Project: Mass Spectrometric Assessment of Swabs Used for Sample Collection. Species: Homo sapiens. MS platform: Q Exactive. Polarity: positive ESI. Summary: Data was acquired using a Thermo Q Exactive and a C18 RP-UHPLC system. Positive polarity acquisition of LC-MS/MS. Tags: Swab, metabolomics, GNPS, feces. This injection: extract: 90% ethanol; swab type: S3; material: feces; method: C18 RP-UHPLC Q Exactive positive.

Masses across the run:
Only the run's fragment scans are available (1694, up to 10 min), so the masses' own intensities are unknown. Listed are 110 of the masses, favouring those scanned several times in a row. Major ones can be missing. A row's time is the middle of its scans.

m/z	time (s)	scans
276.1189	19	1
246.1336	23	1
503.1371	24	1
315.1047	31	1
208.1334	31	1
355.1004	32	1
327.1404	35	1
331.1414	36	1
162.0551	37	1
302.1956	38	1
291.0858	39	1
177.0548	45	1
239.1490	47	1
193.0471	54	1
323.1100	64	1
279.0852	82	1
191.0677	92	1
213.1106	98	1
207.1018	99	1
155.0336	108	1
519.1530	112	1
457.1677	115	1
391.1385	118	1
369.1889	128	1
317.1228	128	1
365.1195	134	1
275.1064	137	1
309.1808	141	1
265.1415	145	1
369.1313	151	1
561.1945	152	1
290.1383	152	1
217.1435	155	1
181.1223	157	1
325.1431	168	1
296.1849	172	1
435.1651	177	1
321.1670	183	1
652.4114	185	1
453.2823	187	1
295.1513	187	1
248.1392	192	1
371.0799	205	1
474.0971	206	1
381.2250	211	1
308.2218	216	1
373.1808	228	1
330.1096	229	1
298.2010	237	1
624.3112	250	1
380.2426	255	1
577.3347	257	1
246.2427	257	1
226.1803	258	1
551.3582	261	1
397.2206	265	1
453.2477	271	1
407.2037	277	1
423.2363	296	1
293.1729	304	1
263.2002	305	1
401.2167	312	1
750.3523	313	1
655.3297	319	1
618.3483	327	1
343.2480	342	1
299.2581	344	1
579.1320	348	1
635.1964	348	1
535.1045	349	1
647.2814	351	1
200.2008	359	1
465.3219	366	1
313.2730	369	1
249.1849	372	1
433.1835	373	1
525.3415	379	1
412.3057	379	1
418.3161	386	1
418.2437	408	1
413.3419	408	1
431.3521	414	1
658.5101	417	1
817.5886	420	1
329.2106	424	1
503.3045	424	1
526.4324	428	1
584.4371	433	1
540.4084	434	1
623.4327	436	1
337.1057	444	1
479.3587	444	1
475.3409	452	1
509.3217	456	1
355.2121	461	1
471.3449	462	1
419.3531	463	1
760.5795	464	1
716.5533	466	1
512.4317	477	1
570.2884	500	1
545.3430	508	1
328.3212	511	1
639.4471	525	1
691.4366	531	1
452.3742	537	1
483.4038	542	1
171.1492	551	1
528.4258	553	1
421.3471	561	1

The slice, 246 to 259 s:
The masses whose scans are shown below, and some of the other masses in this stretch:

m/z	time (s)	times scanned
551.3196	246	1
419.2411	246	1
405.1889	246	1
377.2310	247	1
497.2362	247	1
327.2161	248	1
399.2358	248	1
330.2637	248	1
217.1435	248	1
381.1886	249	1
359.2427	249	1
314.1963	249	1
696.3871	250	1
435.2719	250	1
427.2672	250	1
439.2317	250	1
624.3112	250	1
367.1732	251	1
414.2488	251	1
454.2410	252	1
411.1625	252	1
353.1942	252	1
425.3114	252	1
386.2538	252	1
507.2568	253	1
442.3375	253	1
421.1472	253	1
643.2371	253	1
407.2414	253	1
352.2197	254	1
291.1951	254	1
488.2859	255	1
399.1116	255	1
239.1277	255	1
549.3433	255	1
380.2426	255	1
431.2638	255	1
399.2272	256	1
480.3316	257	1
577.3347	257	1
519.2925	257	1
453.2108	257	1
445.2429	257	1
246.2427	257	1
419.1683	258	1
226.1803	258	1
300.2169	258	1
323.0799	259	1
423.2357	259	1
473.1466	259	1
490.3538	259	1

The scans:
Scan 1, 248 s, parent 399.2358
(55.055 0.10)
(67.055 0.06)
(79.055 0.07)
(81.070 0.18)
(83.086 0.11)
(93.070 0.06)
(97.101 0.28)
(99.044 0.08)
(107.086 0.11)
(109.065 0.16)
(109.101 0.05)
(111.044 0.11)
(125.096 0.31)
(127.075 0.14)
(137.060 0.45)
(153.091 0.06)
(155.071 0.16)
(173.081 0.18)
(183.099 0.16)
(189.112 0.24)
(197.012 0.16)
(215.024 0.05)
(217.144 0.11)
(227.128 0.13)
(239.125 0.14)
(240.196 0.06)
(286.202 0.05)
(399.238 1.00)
Low-mass fragments fit 155.071 C8H11O3+, 127.075 C7H11O2+, 111.044 C6H7O2+, 109.101 C8H13+, 109.065 C7H9O+, 107.086 C8H11+, 99.044 C5H7O2+, 97.101 C7H13+, 93.070 C7H9+, 83.086 C6H11+, 81.070 C6H9+, 79.055 C6H7+, 67.055 C5H7+, 55.055 C4H7+. Formula candidates: C19H36NaO7+ 0.13; C21H35O7+ 0.10. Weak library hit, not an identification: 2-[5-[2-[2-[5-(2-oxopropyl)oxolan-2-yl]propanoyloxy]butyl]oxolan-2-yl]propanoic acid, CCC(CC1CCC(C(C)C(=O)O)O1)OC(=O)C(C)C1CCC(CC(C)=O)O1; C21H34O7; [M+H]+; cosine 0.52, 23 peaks.

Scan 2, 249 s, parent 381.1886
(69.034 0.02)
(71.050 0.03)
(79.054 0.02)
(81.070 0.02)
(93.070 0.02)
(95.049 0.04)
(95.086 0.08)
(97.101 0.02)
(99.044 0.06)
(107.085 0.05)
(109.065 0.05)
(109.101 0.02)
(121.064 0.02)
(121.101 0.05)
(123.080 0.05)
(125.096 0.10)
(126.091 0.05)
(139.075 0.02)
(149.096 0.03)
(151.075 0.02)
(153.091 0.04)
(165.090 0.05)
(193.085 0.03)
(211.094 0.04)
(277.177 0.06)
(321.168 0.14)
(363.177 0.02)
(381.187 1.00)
Neutral losses: C2H4O2 to 321.168. Low-mass fragments fit 149.096 C10H13O+, 109.101 C8H13+, 107.085 C8H11+, 97.101 C7H13+, 95.086 C7H11+, 93.070 C7H9+, 81.070 C6H9+, 79.054 C6H7+, 71.050 C4H7O+, 69.034 C4H5O+.

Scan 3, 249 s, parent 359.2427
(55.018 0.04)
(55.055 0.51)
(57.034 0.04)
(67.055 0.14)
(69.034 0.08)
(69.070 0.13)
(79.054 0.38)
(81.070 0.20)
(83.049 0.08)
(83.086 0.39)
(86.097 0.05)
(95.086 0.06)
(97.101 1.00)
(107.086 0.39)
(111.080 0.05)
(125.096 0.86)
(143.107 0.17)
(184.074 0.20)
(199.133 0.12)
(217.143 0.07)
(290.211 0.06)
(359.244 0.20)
Best ion formula, uncertain: C19H35O6+. Another ion of the same compound would help confirm this.
Assigned peaks:
55.018: C3H3O+
55.055: C4H7+
57.034: C3H5O+
67.055: C5H7+
69.034: C4H5O+
69.070: C5H9+
79.054: C6H7+
81.070: C6H9+
83.049: C5H7O+
83.086: C6H11+
95.086: C7H11+
97.101: C7H13+
107.086: C8H11+
111.080: C7H11O+
143.107: C8H15O2+
199.133: C11H19O3+
217.143: C11H21O4+
359.244: precursor

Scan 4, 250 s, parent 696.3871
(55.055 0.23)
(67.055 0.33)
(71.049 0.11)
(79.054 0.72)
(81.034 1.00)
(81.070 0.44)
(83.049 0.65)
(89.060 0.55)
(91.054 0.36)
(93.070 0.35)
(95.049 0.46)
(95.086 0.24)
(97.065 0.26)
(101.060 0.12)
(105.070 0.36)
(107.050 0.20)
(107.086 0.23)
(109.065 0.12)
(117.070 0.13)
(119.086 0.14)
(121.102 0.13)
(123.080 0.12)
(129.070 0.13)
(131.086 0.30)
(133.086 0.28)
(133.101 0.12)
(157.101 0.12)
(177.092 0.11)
Low-mass fragments fit 157.101 C12H13+, 133.101 C10H13+, 133.086 C6H13O3+, 131.086 C10H11+, 129.070 C10H9+, 119.086 C9H11+, 117.070 C9H9+, 109.065 C7H9O+, 107.086 C8H11+, 107.050 C7H7O+, 105.070 C8H9+, 101.060 C5H9O2+, 97.065 C6H9O+, 95.086 C7H11+, 95.049 C6H7O+, 93.070 C7H9+, 91.054 C7H7+, 89.060 C4H9O2+, 83.049 C5H7O+, 81.070 C6H9+, 81.034 C5H5O+, 79.054 C6H7+, 71.049 C4H7O+, 67.055 C5H7+, 55.055 C4H7+. Possible markers: 133.086 (polyethylene glycol unit), 91.054 (benzyl or tropylium), 89.060 (polyethylene glycol unit). Formula candidates: C36H59NO10P+ 0.25.

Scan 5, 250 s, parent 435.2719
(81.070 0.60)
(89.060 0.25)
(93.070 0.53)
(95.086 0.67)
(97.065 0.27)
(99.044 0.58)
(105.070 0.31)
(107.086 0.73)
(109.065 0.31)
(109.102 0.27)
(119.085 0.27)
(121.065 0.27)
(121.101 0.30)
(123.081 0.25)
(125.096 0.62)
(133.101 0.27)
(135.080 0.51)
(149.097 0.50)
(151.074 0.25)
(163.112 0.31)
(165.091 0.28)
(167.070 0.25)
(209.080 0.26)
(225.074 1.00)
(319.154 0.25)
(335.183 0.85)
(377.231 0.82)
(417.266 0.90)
The ion is C25H39O6+. This scan alone may not settle the call.
Assigned peaks:
81.070: C6H9+
93.070: C7H9+
95.086: C7H11+
97.065: C6H9O+
99.044: C5H7O2+
105.070: C8H9+
107.086: C8H11+
109.065: C7H9O+
109.102: C8H13+
119.085: C9H11+
121.065: C8H9O+
123.081: C8H11O+
133.101: C10H13+
135.080: C9H11O+
149.097: C10H13O+
163.112: C11H15O+
165.091: C10H13O2+
167.070: C9H11O3+
319.154: C18H23O5+
377.231: C22H33O5+ (C3H6O lost)
417.266: C25H37O5+ (H2O lost)

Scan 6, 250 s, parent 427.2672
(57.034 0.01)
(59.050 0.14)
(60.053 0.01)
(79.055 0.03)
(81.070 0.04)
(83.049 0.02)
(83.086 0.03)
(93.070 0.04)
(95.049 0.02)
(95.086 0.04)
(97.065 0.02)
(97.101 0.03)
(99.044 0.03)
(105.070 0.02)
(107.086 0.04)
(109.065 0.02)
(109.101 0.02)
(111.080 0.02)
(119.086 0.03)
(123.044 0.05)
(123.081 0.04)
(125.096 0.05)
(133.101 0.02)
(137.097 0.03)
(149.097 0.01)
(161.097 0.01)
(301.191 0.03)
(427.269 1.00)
Low-mass fragments fit 149.097 C10H13O+, 137.097 C9H13O+, 133.101 C10H13+, 123.081 C8H11O+, 119.086 C9H11+, 109.101 C8H13+, 109.065 C7H9O+, 107.086 C8H11+, 105.070 C8H9+, 99.044 C5H7O2+, 97.101 C7H13+, 97.065 C6H9O+, 95.086 C7H11+, 95.049 C6H7O+, 93.070 C7H9+, 83.086 C6H11+, 83.049 C5H7O+, 81.070 C6H9+, 79.055 C6H7+, 59.050 C3H7O+, 57.034 C3H5O+. Formula candidates: C23H39O7+ 0.18. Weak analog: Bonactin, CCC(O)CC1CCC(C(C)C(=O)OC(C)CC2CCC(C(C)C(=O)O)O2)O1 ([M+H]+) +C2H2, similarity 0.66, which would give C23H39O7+.

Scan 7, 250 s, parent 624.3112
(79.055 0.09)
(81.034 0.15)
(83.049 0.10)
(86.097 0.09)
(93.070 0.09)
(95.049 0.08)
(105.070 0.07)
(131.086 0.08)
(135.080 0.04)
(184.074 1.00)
Low-mass fragments fit 131.086 C10H11+, 105.070 C8H9+, 95.049 C6H7O+, 93.070 C7H9+, 86.097 C5H12N+, 83.049 C5H7O+, 81.034 C5H5O+, 79.055 C6H7+.

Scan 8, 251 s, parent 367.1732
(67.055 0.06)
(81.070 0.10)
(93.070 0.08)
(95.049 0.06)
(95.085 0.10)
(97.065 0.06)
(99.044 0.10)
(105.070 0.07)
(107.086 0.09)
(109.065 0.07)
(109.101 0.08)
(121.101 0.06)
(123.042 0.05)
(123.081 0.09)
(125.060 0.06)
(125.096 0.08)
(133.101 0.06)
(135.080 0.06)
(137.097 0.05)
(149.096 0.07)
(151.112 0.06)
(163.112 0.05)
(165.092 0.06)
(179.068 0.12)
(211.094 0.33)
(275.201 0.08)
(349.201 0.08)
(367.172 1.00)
Best ion formula, uncertain: C17H28NaO7+. Another ion of the same compound would help confirm this.
Assigned peaks:
67.055: C5H7+
81.070: C6H9+
93.070: C7H9+
95.049: C6H7O+
95.085: C7H11+
97.065: C6H9O+
99.044: C5H7O2+
105.070: C8H9+
107.086: C8H11+
109.065: C7H9O+
109.101: C8H13+
123.042: C5H8NaO2+
123.081: C8H11O+
125.060: C7H9O2+
133.101: C10H13+
135.080: C9H11O+
137.097: C9H13O+
149.096: C10H13O+
151.112: C10H15O+
163.112: C11H15O+
165.092: C10H13O2+
179.068: C8H12NaO3+
211.094: C9H16NaO4+
367.172: precursor

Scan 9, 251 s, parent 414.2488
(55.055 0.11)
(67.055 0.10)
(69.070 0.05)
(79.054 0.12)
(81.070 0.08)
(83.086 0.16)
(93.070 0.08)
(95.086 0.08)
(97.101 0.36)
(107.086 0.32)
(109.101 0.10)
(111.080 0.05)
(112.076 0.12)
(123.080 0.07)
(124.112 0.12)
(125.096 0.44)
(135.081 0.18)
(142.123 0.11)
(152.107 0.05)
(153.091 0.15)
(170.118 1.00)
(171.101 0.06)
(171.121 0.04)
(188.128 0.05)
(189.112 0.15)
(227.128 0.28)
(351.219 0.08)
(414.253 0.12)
Formula candidates: C21H36NO7+ 0.83. Assuming C21H36NO7+: fragment formulas: 351.219 C20H31O5+, 227.128 C12H19O4+, 189.112 C9H17O4+, 188.128 C9H18NO3+, 171.101 C9H15O3+, 170.118 C9H16NO2+, 153.091 C9H13O2+, 152.107 C9H14NO+, 135.081 C9H11O+, 123.080 C8H11O+, 111.080 C7H11O+, 109.101 C8H13+, 107.086 C8H11+, 97.101 C7H13+, 95.086 C7H11+, 93.070 C7H9+, 83.086 C6H11+, 81.070 C6H9+, 79.054 C6H7+, 69.070 C5H9+, 67.055 C5H7+, 55.055 C4H7+.

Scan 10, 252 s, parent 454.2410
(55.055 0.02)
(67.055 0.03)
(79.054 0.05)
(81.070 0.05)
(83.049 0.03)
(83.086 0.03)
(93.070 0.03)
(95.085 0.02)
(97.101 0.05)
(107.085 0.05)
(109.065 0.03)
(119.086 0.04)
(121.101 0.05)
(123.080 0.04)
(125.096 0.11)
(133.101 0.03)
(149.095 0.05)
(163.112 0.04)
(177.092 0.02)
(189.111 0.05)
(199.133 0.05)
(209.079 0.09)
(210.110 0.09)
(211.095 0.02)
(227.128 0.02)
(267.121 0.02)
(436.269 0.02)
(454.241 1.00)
Best ion formula, uncertain: C21H37NNaO8+. Another ion of the same compound would help confirm this.
Assigned peaks:
55.055: C4H7+
67.055: C5H7+
79.054: C6H7+
81.070: C6H9+
83.049: C5H7O+
83.086: C6H11+
93.070: C7H9+
95.085: C7H11+
97.101: C7H13+
107.085: C8H11+
109.065: C7H9O+
119.086: C9H11+
123.080: C8H11O+
133.101: C10H13+
149.095: C10H13O+
163.112: C11H15O+
177.092: C11H13O2+
199.133: C11H19O3+
209.079: C9H14NaO4+
210.110: C9H17NNaO3+
211.095: C9H16NaO4+
227.128: C12H19O4+
267.121: C12H20NaO5+
454.241: precursor

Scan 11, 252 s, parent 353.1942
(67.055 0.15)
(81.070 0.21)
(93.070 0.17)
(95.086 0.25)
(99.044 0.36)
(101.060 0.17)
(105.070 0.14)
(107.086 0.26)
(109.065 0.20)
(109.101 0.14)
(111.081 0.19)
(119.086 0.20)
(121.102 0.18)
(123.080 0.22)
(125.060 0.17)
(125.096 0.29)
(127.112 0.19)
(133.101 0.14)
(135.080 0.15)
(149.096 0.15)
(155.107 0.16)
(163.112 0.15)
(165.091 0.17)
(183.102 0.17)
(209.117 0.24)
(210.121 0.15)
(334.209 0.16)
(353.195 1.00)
C19H29O6+; most likely C19H28O6 as [M+H]+. No structure assigned.
Assigned peaks:
67.055: C5H7+
81.070: C6H9+
93.070: C7H9+
95.086: C7H11+
99.044: C5H7O2+
101.060: C5H9O2+
105.070: C8H9+
107.086: C8H11+
109.065: C7H9O+
109.101: C8H13+
111.081: C7H11O+
119.086: C9H11+
123.080: C8H11O+
125.060: C7H9O2+
127.112: C8H15O+
133.101: C10H13+
135.080: C9H11O+
149.096: C10H13O+
155.107: C9H15O2+
163.112: C11H15O+
165.091: C10H13O2+
183.102: C10H15O3+
209.117: C12H17O3+
353.195: precursor

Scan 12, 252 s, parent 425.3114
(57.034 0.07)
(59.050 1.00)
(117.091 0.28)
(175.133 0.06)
Level 3: C21H44O8 | [M+H]+ | PPG (7) or isomer | CC(O)COC(C)COC(C)COC(C)COC(C)COC(C)COC(C)CO. Belongs to Organic oxygen compounds / Organooxygen compounds.
Assigned peaks:
57.034: C3H5O+
59.050: C3H7O+
117.091: C6H13O2+
175.133: C9H19O3+

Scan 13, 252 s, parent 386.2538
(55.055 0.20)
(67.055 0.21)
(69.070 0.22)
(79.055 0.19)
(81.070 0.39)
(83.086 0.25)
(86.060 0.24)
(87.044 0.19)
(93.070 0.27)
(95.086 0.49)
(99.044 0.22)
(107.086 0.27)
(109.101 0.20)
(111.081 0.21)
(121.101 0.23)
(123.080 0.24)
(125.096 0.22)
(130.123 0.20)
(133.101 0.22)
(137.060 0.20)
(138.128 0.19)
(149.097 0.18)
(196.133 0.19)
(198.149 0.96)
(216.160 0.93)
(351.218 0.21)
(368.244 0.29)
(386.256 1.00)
The ion is C20H36NO6+. This scan alone may not settle the call.
Assigned peaks:
55.055: C4H7+
67.055: C5H7+
69.070: C5H9+
79.055: C6H7+
81.070: C6H9+
83.086: C6H11+
87.044: C4H7O2+
93.070: C7H9+
95.086: C7H11+
99.044: C5H7O2+
107.086: C8H11+
109.101: C8H13+
111.081: C7H11O+
123.080: C8H11O+
133.101: C10H13+
137.060: C8H9O2+
149.097: C10H13O+
196.133: C11H18NO2+
198.149: C11H20NO2+
216.160: C11H22NO3+
351.218: C20H31O5+ (H2O + NH3 lost)
368.244: C20H34NO5+ (H2O lost)
386.256: precursor

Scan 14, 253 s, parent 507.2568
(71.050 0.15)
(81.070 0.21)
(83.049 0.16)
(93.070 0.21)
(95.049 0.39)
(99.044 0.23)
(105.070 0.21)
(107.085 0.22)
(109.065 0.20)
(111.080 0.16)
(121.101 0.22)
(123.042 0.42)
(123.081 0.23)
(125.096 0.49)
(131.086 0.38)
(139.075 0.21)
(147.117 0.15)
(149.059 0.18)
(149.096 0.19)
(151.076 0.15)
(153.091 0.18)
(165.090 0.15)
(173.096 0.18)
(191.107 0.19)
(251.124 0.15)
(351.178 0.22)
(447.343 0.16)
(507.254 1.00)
Low-mass fragments fit 147.117 C11H15+, 131.086 C10H11+, 123.081 C8H11O+, 109.065 C7H9O+, 107.085 C8H11+, 105.070 C8H9+, 99.044 C5H7O2+, 95.049 C6H7O+, 93.070 C7H9+, 83.049 C5H7O+, 81.070 C6H9+, 71.050 C4H7O+.

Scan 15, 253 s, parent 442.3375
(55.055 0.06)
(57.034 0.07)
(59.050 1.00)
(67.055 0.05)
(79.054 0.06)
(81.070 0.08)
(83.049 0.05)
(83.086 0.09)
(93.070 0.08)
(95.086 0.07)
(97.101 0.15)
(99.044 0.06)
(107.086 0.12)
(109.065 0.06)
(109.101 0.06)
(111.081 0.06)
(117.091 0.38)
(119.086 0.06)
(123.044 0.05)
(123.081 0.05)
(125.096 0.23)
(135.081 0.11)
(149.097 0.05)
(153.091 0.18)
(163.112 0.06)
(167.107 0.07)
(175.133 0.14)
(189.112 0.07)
Comes out with scan 12, and together they fit one molecule, C21H44O8, as [M+H]+ there and [M+NH4]+ here. [M+NH4]+ of C21H44O8; best candidate, uncertain: PPG (7), CC(O)COC(C)COC(C)COC(C)COC(C)COC(C)COC(C)CO. Class: Organooxygen compounds.
Candidates for C21H44O8 [M+NH4]+, with the chance of each:
0.68 PPG (7), CC(O)COC(C)COC(C)COC(C)COC(C)COC(C)COC(C)CO
0.05 CC(O)COCC(C)OCC(C)OCC(C)OCC(C)OCC(C)OCC(C)O
0.27 not listed
Assigned peaks:
55.055: C4H7+
57.034: C3H5O+
59.050: C3H7O+
67.055: C5H7+
79.054: C6H7+
81.070: C6H9+
83.049: C5H7O+
83.086: C6H11+
93.070: C7H9+
95.086: C7H11+
97.101: C7H13+
99.044: C5H7O2+
107.086: C8H11+
109.065: C7H9O+
109.101: C8H13+
111.081: C7H11O+
117.091: C6H13O2+
119.086: C9H11+
123.044: C7H7O2+
123.081: C8H11O+
135.081: C9H11O+
149.097: C10H13O+
153.091: C9H13O2+
163.112: C11H15O+
167.107: C10H15O2+
175.133: C9H19O3+
189.112: C9H17O4+

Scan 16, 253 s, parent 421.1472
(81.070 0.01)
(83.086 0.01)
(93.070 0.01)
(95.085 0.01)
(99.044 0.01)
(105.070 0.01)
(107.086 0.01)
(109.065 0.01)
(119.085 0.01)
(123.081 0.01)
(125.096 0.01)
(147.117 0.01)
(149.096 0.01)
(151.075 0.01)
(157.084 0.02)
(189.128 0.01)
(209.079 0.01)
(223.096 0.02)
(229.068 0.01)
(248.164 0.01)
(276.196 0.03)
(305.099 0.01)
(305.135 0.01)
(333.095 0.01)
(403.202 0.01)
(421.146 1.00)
Best ion formula, uncertain: C19H26NaO9+. This scan alone may not settle the call.
Assigned peaks:
81.070: C6H9+
83.086: C6H11+
93.070: C7H9+
95.085: C7H11+
99.044: C5H7O2+
105.070: C8H9+
107.086: C8H11+
109.065: C7H9O+
119.085: C9H11+
123.081: C8H11O+
147.117: C11H15+
149.096: C10H13O+
151.075: C9H11O2+
157.084: C6H14NaO3+
189.128: C13H17O+
209.079: C9H14NaO4+
223.096: C12H15O4+
229.068: C8H14NaO6+
305.099: C14H18NaO6+
305.135: C15H22NaO5+
333.095: C15H18NaO7+ (C4H8O2 lost)
421.146: precursor

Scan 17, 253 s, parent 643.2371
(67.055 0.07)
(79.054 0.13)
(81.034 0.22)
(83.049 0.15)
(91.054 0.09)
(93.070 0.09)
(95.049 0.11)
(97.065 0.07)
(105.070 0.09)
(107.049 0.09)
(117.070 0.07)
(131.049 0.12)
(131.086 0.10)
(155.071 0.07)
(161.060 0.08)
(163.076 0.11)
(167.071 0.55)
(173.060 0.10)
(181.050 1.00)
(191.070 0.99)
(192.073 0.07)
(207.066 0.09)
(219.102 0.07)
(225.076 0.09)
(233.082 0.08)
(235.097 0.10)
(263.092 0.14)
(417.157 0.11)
C33H39O13+; most likely C33H38O13 as [M+H]+. No structure assigned. Class: Furanoid lignans.
Assigned peaks:
67.055: C5H7+
79.054: C6H7+
81.034: C5H5O+
83.049: C5H7O+
91.054: C7H7+
93.070: C7H9+
95.049: C6H7O+
97.065: C6H9O+
105.070: C8H9+
107.049: C7H7O+
117.070: C9H9+
131.049: C9H7O+
131.086: C10H11+
155.071: C8H11O3+
161.060: C10H9O2+
163.076: C10H11O2+
167.071: C9H11O3+
173.060: C11H9O2+
181.050: C9H9O4+
191.070: C11H11O3+
207.066: C11H11O4+
219.102: C13H15O3+
225.076: C11H13O5+
233.082: C13H13O4+
235.097: C13H15O4+
263.092: C14H15O5+
417.157: C22H25O8+

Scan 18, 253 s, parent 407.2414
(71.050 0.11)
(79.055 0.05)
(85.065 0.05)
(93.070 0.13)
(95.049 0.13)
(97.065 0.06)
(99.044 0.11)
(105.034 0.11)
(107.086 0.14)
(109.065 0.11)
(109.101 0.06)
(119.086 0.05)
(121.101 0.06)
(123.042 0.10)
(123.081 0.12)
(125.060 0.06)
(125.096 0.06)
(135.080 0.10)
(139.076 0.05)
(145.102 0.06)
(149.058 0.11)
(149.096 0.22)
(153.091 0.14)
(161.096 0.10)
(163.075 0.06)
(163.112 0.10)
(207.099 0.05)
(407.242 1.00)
Best ion formula, uncertain: C23H35O6+.
Assigned peaks:
71.050: C4H7O+
79.055: C6H7+
85.065: C5H9O+
93.070: C7H9+
95.049: C6H7O+
97.065: C6H9O+
99.044: C5H7O2+
105.034: C7H5O+
107.086: C8H11+
109.065: C7H9O+
109.101: C8H13+
119.086: C9H11+
123.081: C8H11O+
125.060: C7H9O2+
135.080: C9H11O+
139.076: C8H11O2+
145.102: C11H13+
149.096: C10H13O+
153.091: C9H13O2+
161.096: C11H13O+
163.075: C10H11O2+
163.112: C11H15O+
407.242: precursor

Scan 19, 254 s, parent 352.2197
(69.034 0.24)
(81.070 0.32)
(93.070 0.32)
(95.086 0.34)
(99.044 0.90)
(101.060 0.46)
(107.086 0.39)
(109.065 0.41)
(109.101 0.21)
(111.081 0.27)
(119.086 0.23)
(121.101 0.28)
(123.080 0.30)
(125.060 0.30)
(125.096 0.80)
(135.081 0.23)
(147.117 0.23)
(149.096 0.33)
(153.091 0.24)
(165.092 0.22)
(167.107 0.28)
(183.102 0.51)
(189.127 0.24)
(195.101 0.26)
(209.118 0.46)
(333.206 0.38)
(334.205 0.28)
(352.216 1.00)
Best ion formula, uncertain: C20H31O5+. The selected precursor is its M+1 isotope peak.

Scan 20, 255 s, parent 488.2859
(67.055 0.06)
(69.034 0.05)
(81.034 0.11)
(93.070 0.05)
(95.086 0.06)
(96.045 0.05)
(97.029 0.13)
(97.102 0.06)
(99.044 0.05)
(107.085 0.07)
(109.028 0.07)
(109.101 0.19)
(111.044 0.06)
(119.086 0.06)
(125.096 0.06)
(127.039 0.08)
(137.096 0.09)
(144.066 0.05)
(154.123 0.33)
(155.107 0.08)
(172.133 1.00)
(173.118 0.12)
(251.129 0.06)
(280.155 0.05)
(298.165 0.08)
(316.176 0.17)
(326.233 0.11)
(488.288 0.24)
Neutral losses: C6H10O5 to 326.233. Formula candidates: C24H42NO9+ 0.76. Assuming C24H42NO9+: assigned product ions: 326.233 C18H32NO4+, 316.176 C15H26NO6+, 298.165 C15H24NO5+, 280.155 C15H22NO4+, 251.129 C14H19O4+, 173.118 C9H17O3+, 172.133 C9H18NO2+, 155.107 C9H15O2+, 154.123 C9H16NO+, 137.096 C9H13O+, 127.039 C6H7O3+, 119.086 C9H11+, 111.044 C6H7O2+, 109.101 C8H13+, 109.028 C6H5O2+, 107.085 C8H11+, 99.044 C5H7O2+, 97.102 C7H13+, 97.029 C5H5O2+, 95.086 C7H11+, 93.070 C7H9+, 81.034 C5H5O+, 69.034 C4H5O+, 67.055 C5H7+.

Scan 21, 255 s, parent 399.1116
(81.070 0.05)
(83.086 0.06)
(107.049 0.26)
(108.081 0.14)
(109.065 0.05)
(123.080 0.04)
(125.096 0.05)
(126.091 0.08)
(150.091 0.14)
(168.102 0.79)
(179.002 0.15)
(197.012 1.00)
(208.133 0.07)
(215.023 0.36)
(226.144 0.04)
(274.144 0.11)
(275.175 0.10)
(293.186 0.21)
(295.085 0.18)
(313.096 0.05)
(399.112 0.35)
Low-mass fragments fit 150.091 C9H12NO+, 126.091 C7H12NO+, 108.081 C7H10N+, 107.049 C7H7O+, 83.086 C6H11+. Formula candidates: C19H19N4O4S+ 0.27.

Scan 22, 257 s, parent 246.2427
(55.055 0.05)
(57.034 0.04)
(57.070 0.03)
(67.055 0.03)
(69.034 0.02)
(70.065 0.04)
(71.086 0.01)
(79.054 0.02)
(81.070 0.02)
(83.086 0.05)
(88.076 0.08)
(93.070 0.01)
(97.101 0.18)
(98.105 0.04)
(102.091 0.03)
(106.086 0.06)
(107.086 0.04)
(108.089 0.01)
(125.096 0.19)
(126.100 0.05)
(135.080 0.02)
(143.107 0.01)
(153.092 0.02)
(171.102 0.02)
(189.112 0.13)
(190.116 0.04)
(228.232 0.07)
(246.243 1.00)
The ion is C14H32NO2+.
Assigned peaks:
55.055: C4H7+
57.034: C3H5O+
57.070: C4H9+
67.055: C5H7+
69.034: C4H5O+
71.086: C5H11+
79.054: C6H7+
81.070: C6H9+
83.086: C6H11+
93.070: C7H9+
97.101: C7H13+
107.086: C8H11+
228.232: C14H30NO+ (H2O lost)
246.243: precursor

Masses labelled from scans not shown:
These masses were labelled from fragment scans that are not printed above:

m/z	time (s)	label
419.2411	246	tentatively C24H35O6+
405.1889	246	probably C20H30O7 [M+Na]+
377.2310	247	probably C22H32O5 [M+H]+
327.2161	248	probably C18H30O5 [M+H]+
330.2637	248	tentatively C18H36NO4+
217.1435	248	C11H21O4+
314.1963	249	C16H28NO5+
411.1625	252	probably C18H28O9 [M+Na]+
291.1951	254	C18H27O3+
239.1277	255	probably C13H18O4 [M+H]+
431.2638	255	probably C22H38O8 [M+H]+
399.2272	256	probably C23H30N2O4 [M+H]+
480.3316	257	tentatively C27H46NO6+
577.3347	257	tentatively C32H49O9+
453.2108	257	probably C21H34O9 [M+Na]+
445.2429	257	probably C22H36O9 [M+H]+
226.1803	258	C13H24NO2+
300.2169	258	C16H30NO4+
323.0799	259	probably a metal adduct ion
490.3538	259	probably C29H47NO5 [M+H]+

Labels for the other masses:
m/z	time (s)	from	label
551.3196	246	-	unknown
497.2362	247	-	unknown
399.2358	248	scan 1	unknown
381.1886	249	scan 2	unknown
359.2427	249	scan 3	tentatively C19H35O6+
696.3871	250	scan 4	unknown
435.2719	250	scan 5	probably C25H39O6+
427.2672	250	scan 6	unknown
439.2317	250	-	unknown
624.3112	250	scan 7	unknown
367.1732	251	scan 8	tentatively C17H28NaO7+
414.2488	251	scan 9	unknown
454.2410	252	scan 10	tentatively C21H37NNaO8+
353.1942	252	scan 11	probably C19H28O6 [M+H]+
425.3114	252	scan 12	tentatively PPG (7) or an isomer, C21H44O8 [M+H]+, usually a lab contaminant
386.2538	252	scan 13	probably C20H36NO6+
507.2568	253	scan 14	unknown
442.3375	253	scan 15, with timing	probably [M+NH4]+ of the molecule that gives 425.3114 (tentatively PPG (7) or an isomer), usually a lab contaminant
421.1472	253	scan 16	tentatively C19H26NaO9+
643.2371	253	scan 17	probably C33H38O13 [M+H]+
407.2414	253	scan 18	tentatively C23H35O6+
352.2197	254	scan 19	perhaps an isotope peak of C20H31O5+
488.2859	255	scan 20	unknown
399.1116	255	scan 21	unknown
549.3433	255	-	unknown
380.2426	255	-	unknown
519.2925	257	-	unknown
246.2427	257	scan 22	C14H32NO2+
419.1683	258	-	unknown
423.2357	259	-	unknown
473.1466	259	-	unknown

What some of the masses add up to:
- At 252 s, 2 masses probably come from one molecule, tentatively PPG (7) or an isomer (C21H44O8), usually a lab contaminant: 425.3114 [M+H]+ and 442.3375 [M+NH4]+.